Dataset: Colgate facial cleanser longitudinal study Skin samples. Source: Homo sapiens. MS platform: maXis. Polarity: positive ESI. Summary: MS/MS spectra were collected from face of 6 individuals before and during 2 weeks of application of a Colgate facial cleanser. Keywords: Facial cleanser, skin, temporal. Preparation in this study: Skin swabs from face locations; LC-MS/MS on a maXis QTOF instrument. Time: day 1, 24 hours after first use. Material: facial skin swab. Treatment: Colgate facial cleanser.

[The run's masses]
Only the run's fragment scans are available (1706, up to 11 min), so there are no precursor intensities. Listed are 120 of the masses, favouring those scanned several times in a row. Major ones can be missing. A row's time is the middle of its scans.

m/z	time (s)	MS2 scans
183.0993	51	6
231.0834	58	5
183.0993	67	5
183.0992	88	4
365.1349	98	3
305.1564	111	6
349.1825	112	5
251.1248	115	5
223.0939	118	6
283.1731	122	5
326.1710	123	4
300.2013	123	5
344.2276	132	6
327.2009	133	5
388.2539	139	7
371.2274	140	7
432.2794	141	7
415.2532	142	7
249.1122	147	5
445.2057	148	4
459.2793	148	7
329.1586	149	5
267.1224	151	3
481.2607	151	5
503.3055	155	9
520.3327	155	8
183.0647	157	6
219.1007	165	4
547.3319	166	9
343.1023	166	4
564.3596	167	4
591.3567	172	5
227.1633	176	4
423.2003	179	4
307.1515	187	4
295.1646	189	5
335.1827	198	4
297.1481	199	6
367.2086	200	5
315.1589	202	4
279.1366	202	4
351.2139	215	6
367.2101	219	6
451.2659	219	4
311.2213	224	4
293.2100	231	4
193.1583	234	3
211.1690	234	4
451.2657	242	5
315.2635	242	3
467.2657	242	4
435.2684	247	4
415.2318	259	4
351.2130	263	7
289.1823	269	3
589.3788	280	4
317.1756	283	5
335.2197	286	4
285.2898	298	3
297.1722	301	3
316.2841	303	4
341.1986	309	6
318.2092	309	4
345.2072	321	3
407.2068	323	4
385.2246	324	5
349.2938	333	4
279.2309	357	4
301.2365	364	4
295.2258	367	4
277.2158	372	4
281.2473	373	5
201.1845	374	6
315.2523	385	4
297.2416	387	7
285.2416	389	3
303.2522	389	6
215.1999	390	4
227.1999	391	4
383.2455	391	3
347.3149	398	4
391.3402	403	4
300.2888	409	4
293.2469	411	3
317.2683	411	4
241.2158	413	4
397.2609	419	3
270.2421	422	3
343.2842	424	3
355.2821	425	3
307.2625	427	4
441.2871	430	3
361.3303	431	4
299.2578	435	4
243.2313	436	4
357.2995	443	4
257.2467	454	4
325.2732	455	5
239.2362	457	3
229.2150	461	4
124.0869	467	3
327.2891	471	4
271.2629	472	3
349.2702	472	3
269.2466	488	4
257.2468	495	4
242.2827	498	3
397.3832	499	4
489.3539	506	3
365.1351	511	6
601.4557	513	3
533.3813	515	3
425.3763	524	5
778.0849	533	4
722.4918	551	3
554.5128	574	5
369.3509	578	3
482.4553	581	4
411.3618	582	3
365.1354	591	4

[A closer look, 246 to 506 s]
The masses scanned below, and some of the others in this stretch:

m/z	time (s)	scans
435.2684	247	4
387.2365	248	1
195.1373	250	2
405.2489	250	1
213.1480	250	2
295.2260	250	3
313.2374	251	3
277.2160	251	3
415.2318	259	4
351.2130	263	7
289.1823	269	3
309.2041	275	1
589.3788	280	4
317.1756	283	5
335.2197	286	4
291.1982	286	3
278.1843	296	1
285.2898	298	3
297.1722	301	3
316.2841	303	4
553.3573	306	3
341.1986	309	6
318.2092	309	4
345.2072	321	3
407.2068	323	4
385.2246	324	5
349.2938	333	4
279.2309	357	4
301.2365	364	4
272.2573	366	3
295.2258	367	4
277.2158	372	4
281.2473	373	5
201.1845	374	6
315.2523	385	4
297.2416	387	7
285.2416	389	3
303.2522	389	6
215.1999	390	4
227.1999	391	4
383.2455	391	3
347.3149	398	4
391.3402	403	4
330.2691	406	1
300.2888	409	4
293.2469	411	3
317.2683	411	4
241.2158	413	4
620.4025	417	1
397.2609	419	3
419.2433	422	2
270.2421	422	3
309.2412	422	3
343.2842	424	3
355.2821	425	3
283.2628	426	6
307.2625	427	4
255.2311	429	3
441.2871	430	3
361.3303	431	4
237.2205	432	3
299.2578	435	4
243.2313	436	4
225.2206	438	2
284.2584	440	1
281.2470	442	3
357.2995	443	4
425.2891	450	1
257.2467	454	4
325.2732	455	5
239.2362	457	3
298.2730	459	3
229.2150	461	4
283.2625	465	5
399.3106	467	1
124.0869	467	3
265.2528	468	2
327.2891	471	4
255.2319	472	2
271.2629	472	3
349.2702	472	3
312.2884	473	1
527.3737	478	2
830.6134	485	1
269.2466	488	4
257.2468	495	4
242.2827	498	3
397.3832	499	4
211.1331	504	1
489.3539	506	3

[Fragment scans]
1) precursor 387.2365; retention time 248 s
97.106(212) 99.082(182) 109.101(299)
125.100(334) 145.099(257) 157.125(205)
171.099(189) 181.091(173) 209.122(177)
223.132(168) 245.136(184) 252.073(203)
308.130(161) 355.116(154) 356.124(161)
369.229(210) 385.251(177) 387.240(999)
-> Ion formula probably C20H35O7+. This ion alone may not settle the call. Much of the strong signal is not assigned to this ion.

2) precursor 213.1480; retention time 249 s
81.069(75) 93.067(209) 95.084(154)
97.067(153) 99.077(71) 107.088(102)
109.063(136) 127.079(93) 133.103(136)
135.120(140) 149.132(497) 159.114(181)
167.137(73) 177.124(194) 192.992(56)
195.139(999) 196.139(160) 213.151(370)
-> C12H21O3+; most likely C12H20O3 as [M+H]+. No structure assigned. This scan alone may not settle the call. Estimated probability 0.73.
Peaks:
  m/z 81.069 C6H9+
  m/z 109.063 C7H9O+
  m/z 149.132 C11H17+ (CH2O2 + H2O lost)
  m/z 195.139 C12H19O2+ (H2O lost)
  m/z 213.151 C12H21O3+ precursor

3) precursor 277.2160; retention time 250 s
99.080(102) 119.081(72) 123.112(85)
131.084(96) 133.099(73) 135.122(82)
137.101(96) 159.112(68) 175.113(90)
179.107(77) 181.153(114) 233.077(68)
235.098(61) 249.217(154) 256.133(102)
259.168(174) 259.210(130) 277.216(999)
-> C18H29O2+; most likely C18H28O2 as [M+H]+. No structure assigned.

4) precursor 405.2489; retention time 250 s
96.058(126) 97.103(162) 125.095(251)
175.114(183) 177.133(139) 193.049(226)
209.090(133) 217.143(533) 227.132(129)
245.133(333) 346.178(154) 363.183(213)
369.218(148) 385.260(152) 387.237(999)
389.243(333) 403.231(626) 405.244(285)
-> The ion is C20H37O8+. This scan alone may not settle the call.

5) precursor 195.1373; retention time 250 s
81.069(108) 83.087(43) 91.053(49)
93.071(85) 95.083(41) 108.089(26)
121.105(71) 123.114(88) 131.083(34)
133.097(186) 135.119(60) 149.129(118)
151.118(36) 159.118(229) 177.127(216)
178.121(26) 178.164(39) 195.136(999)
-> Precursor loses H2O to 177.127. By mass alone: 93.071 C7H9+, 83.087 C6H11+.

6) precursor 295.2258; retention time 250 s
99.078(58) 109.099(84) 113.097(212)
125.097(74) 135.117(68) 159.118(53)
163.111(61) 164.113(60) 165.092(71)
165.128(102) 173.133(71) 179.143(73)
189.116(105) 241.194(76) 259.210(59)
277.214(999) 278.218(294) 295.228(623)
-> C18H31O3+; most likely C18H30O3 as [M+H]+. No structure assigned. Estimated probability 0.83.
Peaks:
  m/z 113.097 C7H13O+
  m/z 125.097 C8H13O+
  m/z 135.117 C10H15+
  m/z 163.111 C11H15O+
  m/z 165.092 C10H13O2+
  m/z 165.128 C11H17O+
  m/z 179.143 C12H19O+
  m/z 241.194 C18H25+ (3 H2O lost)
  m/z 277.214 C18H29O2+ (H2O lost)
  m/z 295.228 C18H31O3+ precursor

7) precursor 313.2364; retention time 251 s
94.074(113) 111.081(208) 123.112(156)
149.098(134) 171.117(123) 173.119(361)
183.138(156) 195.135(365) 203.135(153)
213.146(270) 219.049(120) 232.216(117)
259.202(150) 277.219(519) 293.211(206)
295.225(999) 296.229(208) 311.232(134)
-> The ion is C18H33O4+.

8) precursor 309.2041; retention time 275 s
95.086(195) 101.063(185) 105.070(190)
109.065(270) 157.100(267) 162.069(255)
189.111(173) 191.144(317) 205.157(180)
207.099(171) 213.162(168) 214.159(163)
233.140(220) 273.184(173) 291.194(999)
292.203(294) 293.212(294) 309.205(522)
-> Ion formula probably C18H29O4+. Estimated probability 0.52.
Peaks:
  m/z 95.086 C7H11+
  m/z 105.070 C8H9+
  m/z 109.065 C7H9O+
  m/z 157.100 C12H13+
  m/z 189.111 C9H17O4+
  m/z 191.144 C13H19O+
  m/z 205.157 C14H21O+
  m/z 213.162 C16H21+
  m/z 273.184 C18H25O2+ (2 H2O lost)
  m/z 291.194 C18H27O3+ (H2O lost)
  m/z 309.205 C18H29O4+ precursor

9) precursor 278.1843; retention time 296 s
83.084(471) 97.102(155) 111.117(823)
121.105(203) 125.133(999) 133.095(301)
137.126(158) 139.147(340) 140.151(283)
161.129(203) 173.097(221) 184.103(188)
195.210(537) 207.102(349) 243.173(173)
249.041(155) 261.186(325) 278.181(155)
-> By mass alone: 125.133 C9H17+, 111.117 C8H15+, 97.102 C7H13+, 83.084 C6H11+.

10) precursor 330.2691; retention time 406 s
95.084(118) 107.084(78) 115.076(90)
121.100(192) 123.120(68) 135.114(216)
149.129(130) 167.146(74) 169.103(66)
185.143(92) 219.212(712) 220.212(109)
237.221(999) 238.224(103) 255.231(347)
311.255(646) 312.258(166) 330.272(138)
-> Ion formula probably C19H37O4+. What was isolated is the M+1 isotope of that ion. Estimated probability 0.77.

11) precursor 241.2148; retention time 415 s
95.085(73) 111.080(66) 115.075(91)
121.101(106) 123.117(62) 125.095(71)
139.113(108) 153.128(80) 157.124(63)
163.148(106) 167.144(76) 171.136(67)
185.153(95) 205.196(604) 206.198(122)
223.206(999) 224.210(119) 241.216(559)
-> The ion is C15H29O2+. Estimated probability 1.00.
Peaks:
  m/z 95.085 C7H11+
  m/z 111.080 C7H11O+
  m/z 115.075 C6H11O2+
  m/z 121.101 C9H13+
  m/z 123.117 C9H15+
  m/z 125.095 C8H13O+
  m/z 139.113 C9H15O+
  m/z 153.128 C10H17O+ (C5H12O lost)
  m/z 163.148 C12H19+
  m/z 167.144 C11H19O+ (C4H10O lost)
  m/z 185.153 C11H21O2+ (C4H8 lost)
  m/z 205.196 C15H25+ (2 H2O lost)
  m/z 223.206 C15H27O+ (H2O lost)
  m/z 241.216 C15H29O2+ precursor

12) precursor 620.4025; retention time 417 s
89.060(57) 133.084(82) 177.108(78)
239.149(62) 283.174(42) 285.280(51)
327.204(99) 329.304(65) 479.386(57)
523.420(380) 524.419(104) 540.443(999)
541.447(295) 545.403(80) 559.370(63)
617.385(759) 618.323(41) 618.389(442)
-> Ion formula probably C28H62NO11S+. This ion alone may not settle the call.

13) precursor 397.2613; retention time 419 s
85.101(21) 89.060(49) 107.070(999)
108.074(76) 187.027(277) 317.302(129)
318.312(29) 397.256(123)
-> Tentatively 2-(2-pentadecoxyethoxy)ethyl hydrogen sulfate, CCCCCCCCCCCCCCCOCCOCCOS(=O)(=O)O or a related isomer (C19H40O6S, [M+H]+). Estimated probability 0.62.
Peaks:
  m/z 89.060 C4H9O2+
  m/z 107.070 C4H11O3+
  m/z 187.027 C4H11O6S+

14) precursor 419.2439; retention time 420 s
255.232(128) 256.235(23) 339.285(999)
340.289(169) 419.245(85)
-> Elutes with scan 13, and together they fit one molecule, C19H40O6S, as [M+H]+ there and [M+Na]+ here. That would make the ion C19H40NaO6S+.
Possible structures for C19H40O6S [M+Na]+ (probability):
  2-(2-pentadecoxyethoxy)ethyl hydrogen sulfate, CCCCCCCCCCCCCCCOCCOCCOS(=O)(=O)O: 0.20
  1,3-bis(2-ethylhexoxy)propan-2-yl hydrogen sulfate, CCCCC(CC)COCC(COCC(CC)CCCC)OS(=O)(=O)O: 0.07
  [(2R)-3-hexadecoxy-2-hydroxypropyl] hydrogen sulfate, CCCCCCCCCCCCCCCCOCC(O)COS(=O)(=O)O: 0.06
  1,3-bis(6-methylheptoxy)propan-2-yl hydrogen sulfate, CC(C)CCCCCOCC(COCCCCCC(C)C)OS(=O)(=O)O: 0.05
  not listed: 0.62
Peaks:
  m/z 255.232 C16H31O2+
  m/z 339.285 C19H40NaO3+ (SO3 lost)
  m/z 419.245 C19H40NaO6S+ precursor

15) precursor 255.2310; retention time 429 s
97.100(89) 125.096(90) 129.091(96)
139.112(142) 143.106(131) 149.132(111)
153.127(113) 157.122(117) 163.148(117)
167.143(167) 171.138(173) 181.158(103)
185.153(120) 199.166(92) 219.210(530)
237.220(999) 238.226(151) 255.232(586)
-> The ion is C16H31O2+. Estimated probability 1.00.
Peaks:
  m/z 97.100 C7H13+
  m/z 125.096 C8H13O+
  m/z 129.091 C7H13O2+
  m/z 139.112 C9H15O+
  m/z 143.106 C8H15O2+
  m/z 153.127 C10H17O+
  m/z 157.122 C9H17O2+ (C7H14 lost)
  m/z 167.143 C11H19O+ (C5H12O lost)
  m/z 171.138 C10H19O2+ (C6H12 lost)
  m/z 181.158 C12H21O+ (C4H10O lost)
  m/z 185.153 C11H21O2+ (C5H10 lost)
  m/z 219.210 C16H27+ (2 H2O lost)
  m/z 237.220 C16H29O+ (H2O lost)
  m/z 255.232 C16H31O2+ precursor

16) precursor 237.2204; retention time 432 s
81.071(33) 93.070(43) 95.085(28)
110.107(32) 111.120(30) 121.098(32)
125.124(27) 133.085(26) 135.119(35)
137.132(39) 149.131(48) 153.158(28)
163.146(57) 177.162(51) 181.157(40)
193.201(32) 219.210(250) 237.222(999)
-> The ion is C16H29O+. Estimated probability 1.00.
Peaks:
  m/z 81.071 C6H9+
  m/z 93.070 C7H9+
  m/z 95.085 C7H11+
  m/z 137.132 C10H17+
  m/z 149.131 C11H17+ (C5H12O lost)
  m/z 177.162 C13H21+ (C3H8O lost)
  m/z 219.210 C16H27+ (H2O lost)
  m/z 237.222 C16H29O+ precursor

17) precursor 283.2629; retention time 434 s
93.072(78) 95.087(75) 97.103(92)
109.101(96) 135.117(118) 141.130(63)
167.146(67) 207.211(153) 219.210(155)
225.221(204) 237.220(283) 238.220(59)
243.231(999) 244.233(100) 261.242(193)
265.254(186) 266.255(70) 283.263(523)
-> The ion is C18H35O2+. Estimated probability 1.00. Class: Fatty Acyls.
Peaks:
  m/z 109.101 C8H13+
  m/z 135.117 C10H15+
  m/z 207.211 C15H27+ (C3H8O2 lost)
  m/z 219.210 C16H27+
  m/z 225.221 C15H29O+ (C3H6O lost)
  m/z 237.220 C16H29O+ (C2H6O lost)
  m/z 243.231 C15H31O2+ (C3H4 lost)
  m/z 265.254 C18H33O+ (H2O lost)
  m/z 283.263 C18H35O2+ precursor

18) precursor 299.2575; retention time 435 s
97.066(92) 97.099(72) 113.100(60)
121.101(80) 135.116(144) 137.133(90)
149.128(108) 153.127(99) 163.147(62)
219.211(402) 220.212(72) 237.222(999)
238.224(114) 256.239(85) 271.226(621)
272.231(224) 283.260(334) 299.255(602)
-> The ion is C18H35O3+. Estimated probability 1.00.
Peaks:
  m/z 121.101 C9H13+
  m/z 135.116 C10H15+
  m/z 137.133 C10H17+
  m/z 153.127 C10H17O+
  m/z 163.147 C12H19+
  m/z 219.211 C16H27+
  m/z 237.222 C16H29O+ (C2H6O2 lost)
  m/z 271.226 C16H31O3+ (C2H4 lost)

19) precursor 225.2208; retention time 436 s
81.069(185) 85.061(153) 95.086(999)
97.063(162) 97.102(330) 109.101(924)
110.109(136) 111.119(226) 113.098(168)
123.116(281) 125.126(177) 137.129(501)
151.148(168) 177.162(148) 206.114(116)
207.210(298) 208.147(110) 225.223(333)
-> The ion is C15H29O+. Estimated probability 1.00.
Peaks:
  m/z 81.069 C6H9+
  m/z 95.086 C7H11+
  m/z 97.102 C7H13+
  m/z 109.101 C8H13+
  m/z 123.116 C9H15+
  m/z 151.148 C11H19+ (C4H10O lost)
  m/z 207.210 C15H27+ (H2O lost)
  m/z 225.223 C15H29O+ precursor

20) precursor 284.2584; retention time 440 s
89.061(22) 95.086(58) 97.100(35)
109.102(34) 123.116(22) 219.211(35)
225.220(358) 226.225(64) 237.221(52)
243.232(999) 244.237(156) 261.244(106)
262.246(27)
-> The ion is C17H34NO2+. Estimated probability 0.94.
Peaks:
  m/z 95.086 C7H11+
  m/z 225.220 C15H29O+ (C2H5NO lost)
  m/z 237.221 C16H29O+ (CH5NO lost)
  m/z 243.232 C15H31O2+ (C2H3N lost)

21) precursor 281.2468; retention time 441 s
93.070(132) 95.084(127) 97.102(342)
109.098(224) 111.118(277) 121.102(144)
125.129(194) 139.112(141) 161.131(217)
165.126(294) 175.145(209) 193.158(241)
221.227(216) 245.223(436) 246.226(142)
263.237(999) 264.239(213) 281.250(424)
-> The ion is C18H33O2+. Estimated probability 1.00.
Peaks:
  m/z 93.070 C7H9+
  m/z 95.084 C7H11+
  m/z 97.102 C7H13+
  m/z 111.118 C8H15+
  m/z 121.102 C9H13+
  m/z 139.112 C9H15O+
  m/z 193.158 C13H21O+ (C5H12O lost)
  m/z 221.227 C16H29+ (C2H4O2 lost)
  m/z 263.237 C18H31O+ (H2O lost)
  m/z 281.250 C18H33O2+ precursor

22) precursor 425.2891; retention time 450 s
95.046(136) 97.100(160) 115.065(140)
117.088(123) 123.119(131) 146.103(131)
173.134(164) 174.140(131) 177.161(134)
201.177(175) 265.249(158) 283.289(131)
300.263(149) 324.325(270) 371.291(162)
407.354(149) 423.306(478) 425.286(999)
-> By mass alone: 97.100 C7H13+.

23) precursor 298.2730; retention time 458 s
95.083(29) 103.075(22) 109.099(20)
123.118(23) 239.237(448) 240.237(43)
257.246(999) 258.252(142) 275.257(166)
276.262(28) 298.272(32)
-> The ion is C18H36NO2+. Estimated probability 0.95.
Peaks:
  m/z 239.237 C16H31O+ (C2H5NO lost)
  m/z 257.246 C16H33O2+ (C2H3N lost)
  m/z 298.272 C18H36NO2+ precursor

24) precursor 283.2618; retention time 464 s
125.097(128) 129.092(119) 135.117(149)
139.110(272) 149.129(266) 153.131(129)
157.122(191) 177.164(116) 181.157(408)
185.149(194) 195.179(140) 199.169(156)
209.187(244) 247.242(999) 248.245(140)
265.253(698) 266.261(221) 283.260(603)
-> The ion is C18H35O2+. Estimated probability 1.00.
Peaks:
  m/z 125.097 C8H13O+
  m/z 129.092 C7H13O2+
  m/z 135.117 C10H15+
  m/z 157.122 C9H17O2+
  m/z 181.157 C12H21O+
  m/z 199.169 C12H23O2+ (C6H12 lost)
  m/z 247.242 C18H31+ (2 H2O lost)
  m/z 265.253 C18H33O+ (H2O lost)
  m/z 283.260 C18H35O2+ precursor

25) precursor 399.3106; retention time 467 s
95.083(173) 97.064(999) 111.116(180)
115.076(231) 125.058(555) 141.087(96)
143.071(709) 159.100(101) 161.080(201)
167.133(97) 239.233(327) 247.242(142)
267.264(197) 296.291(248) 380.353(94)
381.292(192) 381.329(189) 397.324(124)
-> The ion is C23H43O5+. Estimated probability 0.95.
Peaks:
  m/z 97.064 C6H9O+
  m/z 111.116 C8H15+
  m/z 115.076 C6H11O2+
  m/z 143.071 C7H11O3+
  m/z 159.100 C8H15O3+
  m/z 161.080 C7H13O4+
  m/z 247.242 C18H31+

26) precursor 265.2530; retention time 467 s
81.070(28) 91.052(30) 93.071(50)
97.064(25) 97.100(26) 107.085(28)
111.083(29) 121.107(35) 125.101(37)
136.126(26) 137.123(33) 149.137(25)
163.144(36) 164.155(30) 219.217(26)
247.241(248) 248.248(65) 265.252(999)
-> The ion is C18H33O+. Estimated probability 0.97.
Peaks:
  m/z 81.070 C6H9+
  m/z 97.064 C6H9O+
  m/z 97.100 C7H13+
  m/z 107.085 C8H11+
  m/z 247.241 C18H31+ (H2O lost)
  m/z 265.252 C18H33O+ precursor

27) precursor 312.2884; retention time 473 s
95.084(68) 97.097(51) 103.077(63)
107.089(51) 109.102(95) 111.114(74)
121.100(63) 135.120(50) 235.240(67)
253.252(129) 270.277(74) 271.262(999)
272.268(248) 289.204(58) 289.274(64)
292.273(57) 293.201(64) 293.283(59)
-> The ion is C19H38NO2+. Estimated probability 0.97.
Peaks:
  m/z 95.084 C7H11+
  m/z 109.102 C8H13+
  m/z 235.240 C17H31+ (C2H7NO2 lost)
  m/z 253.252 C17H33O+ (C2H5NO lost)
  m/z 270.277 C17H36NO+ (C2H2O lost)
  m/z 271.262 C17H35O2+ (C2H3N lost)

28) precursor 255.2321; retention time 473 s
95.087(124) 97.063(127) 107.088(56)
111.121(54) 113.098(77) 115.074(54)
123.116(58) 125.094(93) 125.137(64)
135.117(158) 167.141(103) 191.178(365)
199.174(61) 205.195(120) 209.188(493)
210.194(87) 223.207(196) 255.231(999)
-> The ion is C16H31O2+. May be an in-source fragment. Estimated probability 1.00.
Peaks:
  m/z 95.087 C7H11+
  m/z 123.116 C9H15+
  m/z 135.117 C10H15+
  m/z 191.178 C14H23+
  m/z 205.195 C15H25+
  m/z 209.188 C14H25O+ (C2H6O lost)
  m/z 223.207 C15H27O+ (CH4O lost)
  m/z 255.231 C16H31O2+ precursor

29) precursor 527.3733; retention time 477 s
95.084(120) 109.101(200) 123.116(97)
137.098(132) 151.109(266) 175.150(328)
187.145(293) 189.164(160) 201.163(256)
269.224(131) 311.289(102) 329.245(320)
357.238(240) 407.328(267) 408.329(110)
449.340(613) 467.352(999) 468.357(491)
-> The ion is C33H51O5+. Estimated probability 0.99.
Possible structures for C33H50O5 [M+H]+ (probability):
  COC(=O)C12CCC3(C)C(=CCC4C5(C)CCC(=O)C(C)(C)C5CCC43C)C1CC(C)(C)C(OC(C)=O)C2: 0.06
  COC(=O)C12CCC(C)=C(C=CC34OC3(C)CCC3C(C)(C)C(OC(C)=O)CCC34C)C1CC(C)(C)CC2: 0.05
  not listed: 0.89
Peaks:
  m/z 109.101 C8H13+
  m/z 123.116 C9H15+
  m/z 189.164 C14H21+
  m/z 201.163 C15H21+
  m/z 269.224 C20H29+
  m/z 329.245 C22H33O2+
  m/z 407.328 C29H43O+
  m/z 449.340 C31H45O2+ (C2H6O3 lost)
  m/z 467.352 C31H47O3+ (C2H4O2 lost)

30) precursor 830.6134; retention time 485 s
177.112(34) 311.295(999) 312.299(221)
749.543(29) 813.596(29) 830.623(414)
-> Likely CCCCCCCCCCCCCCCCCC(=O)OCCOCCOCCOCCOCCOCCOCCOCCOCCOCCOCCOCCO or a close isomer (C42H84O14, [M+NH4]+). Estimated probability 0.71. Class: Fatty Acyls.
Peaks:
  m/z 311.295 C20H39O2+
  m/z 830.623 C42H88NO14+ precursor

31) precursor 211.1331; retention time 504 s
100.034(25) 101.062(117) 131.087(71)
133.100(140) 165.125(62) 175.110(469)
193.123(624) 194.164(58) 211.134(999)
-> C12H19O3+; most likely C12H18O3 as [M+H]+. No structure assigned. Estimated probability 0.94.
Peaks:
  m/z 133.100 C10H13+ (C2H6O3 lost)
  m/z 175.110 C12H15O+ (2 H2O lost)
  m/z 193.123 C12H17O2+ (H2O lost)
  m/z 211.134 C12H19O3+ precursor

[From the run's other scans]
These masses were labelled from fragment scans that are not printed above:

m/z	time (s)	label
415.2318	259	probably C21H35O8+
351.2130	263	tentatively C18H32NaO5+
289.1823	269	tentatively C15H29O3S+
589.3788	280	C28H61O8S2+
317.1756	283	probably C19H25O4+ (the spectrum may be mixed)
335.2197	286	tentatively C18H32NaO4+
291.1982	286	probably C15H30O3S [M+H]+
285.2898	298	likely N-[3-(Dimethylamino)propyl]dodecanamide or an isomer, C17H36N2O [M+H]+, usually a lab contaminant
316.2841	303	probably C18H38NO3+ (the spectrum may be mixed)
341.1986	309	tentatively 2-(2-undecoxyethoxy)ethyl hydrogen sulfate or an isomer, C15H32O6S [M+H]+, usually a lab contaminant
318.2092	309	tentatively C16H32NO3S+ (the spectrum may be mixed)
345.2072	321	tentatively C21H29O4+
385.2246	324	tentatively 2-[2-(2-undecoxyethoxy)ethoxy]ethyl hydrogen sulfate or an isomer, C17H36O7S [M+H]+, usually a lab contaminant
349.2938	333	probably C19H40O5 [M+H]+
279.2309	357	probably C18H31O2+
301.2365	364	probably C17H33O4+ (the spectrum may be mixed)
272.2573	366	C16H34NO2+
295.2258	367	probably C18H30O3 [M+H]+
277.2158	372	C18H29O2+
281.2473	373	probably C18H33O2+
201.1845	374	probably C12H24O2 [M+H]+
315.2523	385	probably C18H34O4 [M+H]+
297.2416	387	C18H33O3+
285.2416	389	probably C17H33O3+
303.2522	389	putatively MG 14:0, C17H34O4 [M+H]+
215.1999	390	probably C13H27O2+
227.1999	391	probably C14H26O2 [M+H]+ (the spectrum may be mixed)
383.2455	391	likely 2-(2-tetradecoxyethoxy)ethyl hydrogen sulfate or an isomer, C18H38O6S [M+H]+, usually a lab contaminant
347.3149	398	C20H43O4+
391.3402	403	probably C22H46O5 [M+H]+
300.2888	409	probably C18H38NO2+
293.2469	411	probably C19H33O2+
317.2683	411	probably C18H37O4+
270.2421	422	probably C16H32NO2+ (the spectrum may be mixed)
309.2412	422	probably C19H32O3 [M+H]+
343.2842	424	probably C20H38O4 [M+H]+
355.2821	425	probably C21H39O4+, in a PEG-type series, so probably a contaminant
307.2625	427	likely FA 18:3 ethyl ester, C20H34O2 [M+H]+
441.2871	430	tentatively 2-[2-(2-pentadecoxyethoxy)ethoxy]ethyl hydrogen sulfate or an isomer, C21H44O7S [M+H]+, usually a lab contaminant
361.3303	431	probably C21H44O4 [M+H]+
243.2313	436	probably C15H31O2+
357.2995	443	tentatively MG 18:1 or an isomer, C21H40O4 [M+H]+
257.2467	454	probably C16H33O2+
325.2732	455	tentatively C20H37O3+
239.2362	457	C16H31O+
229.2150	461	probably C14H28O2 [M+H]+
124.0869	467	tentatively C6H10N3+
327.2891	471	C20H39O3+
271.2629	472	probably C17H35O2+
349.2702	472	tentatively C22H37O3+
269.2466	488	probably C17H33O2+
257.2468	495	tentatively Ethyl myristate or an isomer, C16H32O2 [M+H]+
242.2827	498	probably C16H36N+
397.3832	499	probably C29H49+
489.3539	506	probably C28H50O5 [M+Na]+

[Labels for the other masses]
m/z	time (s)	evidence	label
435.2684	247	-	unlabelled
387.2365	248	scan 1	tentatively C20H35O7+ (the spectrum may be mixed)
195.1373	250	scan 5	unlabelled
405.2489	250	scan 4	probably C20H37O8+
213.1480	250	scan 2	probably C12H20O3 [M+H]+
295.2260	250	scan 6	probably C18H30O3 [M+H]+
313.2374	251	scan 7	probably C18H33O4+
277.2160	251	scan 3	probably C18H28O2 [M+H]+
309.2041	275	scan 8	tentatively C18H29O4+
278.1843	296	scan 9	unlabelled
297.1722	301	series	probably a PEG-type polymer or detergent, in a series with steps of C2H4O
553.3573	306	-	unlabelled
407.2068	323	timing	probably [M+Na]+ of the molecule that gives 385.2246 (C17H36O7S), usually a lab contaminant
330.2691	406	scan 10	perhaps an isotope peak of C19H37O4+
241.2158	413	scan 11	C15H29O2+
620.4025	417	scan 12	tentatively C28H62NO11S+
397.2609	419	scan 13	tentatively 2-(2-pentadecoxyethoxy)ethyl hydrogen sulfate or an isomer, C19H40O6S [M+H]+, usually a lab contaminant
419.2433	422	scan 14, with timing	probably [M+Na]+ of the molecule that gives 397.2609 (C19H40O6S), usually a lab contaminant
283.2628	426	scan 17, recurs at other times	C18H35O2+ (perhaps background, or a peak's tail)
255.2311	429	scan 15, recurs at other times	C16H31O2+ (perhaps background, or a peak's tail)
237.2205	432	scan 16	C16H29O+
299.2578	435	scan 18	C18H35O3+
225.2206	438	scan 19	C15H29O+
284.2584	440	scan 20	C17H34NO2+
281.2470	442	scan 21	C18H33O2+
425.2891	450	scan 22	unlabelled
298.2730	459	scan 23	C18H36NO2+
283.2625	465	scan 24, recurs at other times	C18H35O2+ (perhaps background, or a peak's tail)
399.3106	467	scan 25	C23H43O5+
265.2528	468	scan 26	C18H33O+
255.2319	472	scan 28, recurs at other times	C16H31O2+ (perhaps background, or a peak's tail)
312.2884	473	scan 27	C19H38NO2+
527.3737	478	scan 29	C33H51O5+
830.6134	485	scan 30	likely CCCCCCCCCCCCCCCCCC(=O)OCCOCCOCCOCCOCCOCCOCCOCCOCCOCCOCCOCCO or an isomer, C42H84O14 [M+NH4]+, usually a lab contaminant
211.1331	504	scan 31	probably C12H18O3 [M+H]+

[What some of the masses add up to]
- At 324 s, 2 masses probably come from one molecule, tentatively 2-[2-(2-undecoxyethoxy)ethoxy]ethyl hydrogen sulfate or an isomer (C17H36O7S), usually a lab contaminant: 385.2246 [M+H]+ and 407.2068 [M+Na]+.
- At 419 s, 2 masses probably come from one molecule, tentatively 2-(2-pentadecoxyethoxy)ethyl hydrogen sulfate or an isomer (C19H40O6S), usually a lab contaminant: 397.2609 [M+H]+ and 419.2433 [M+Na]+.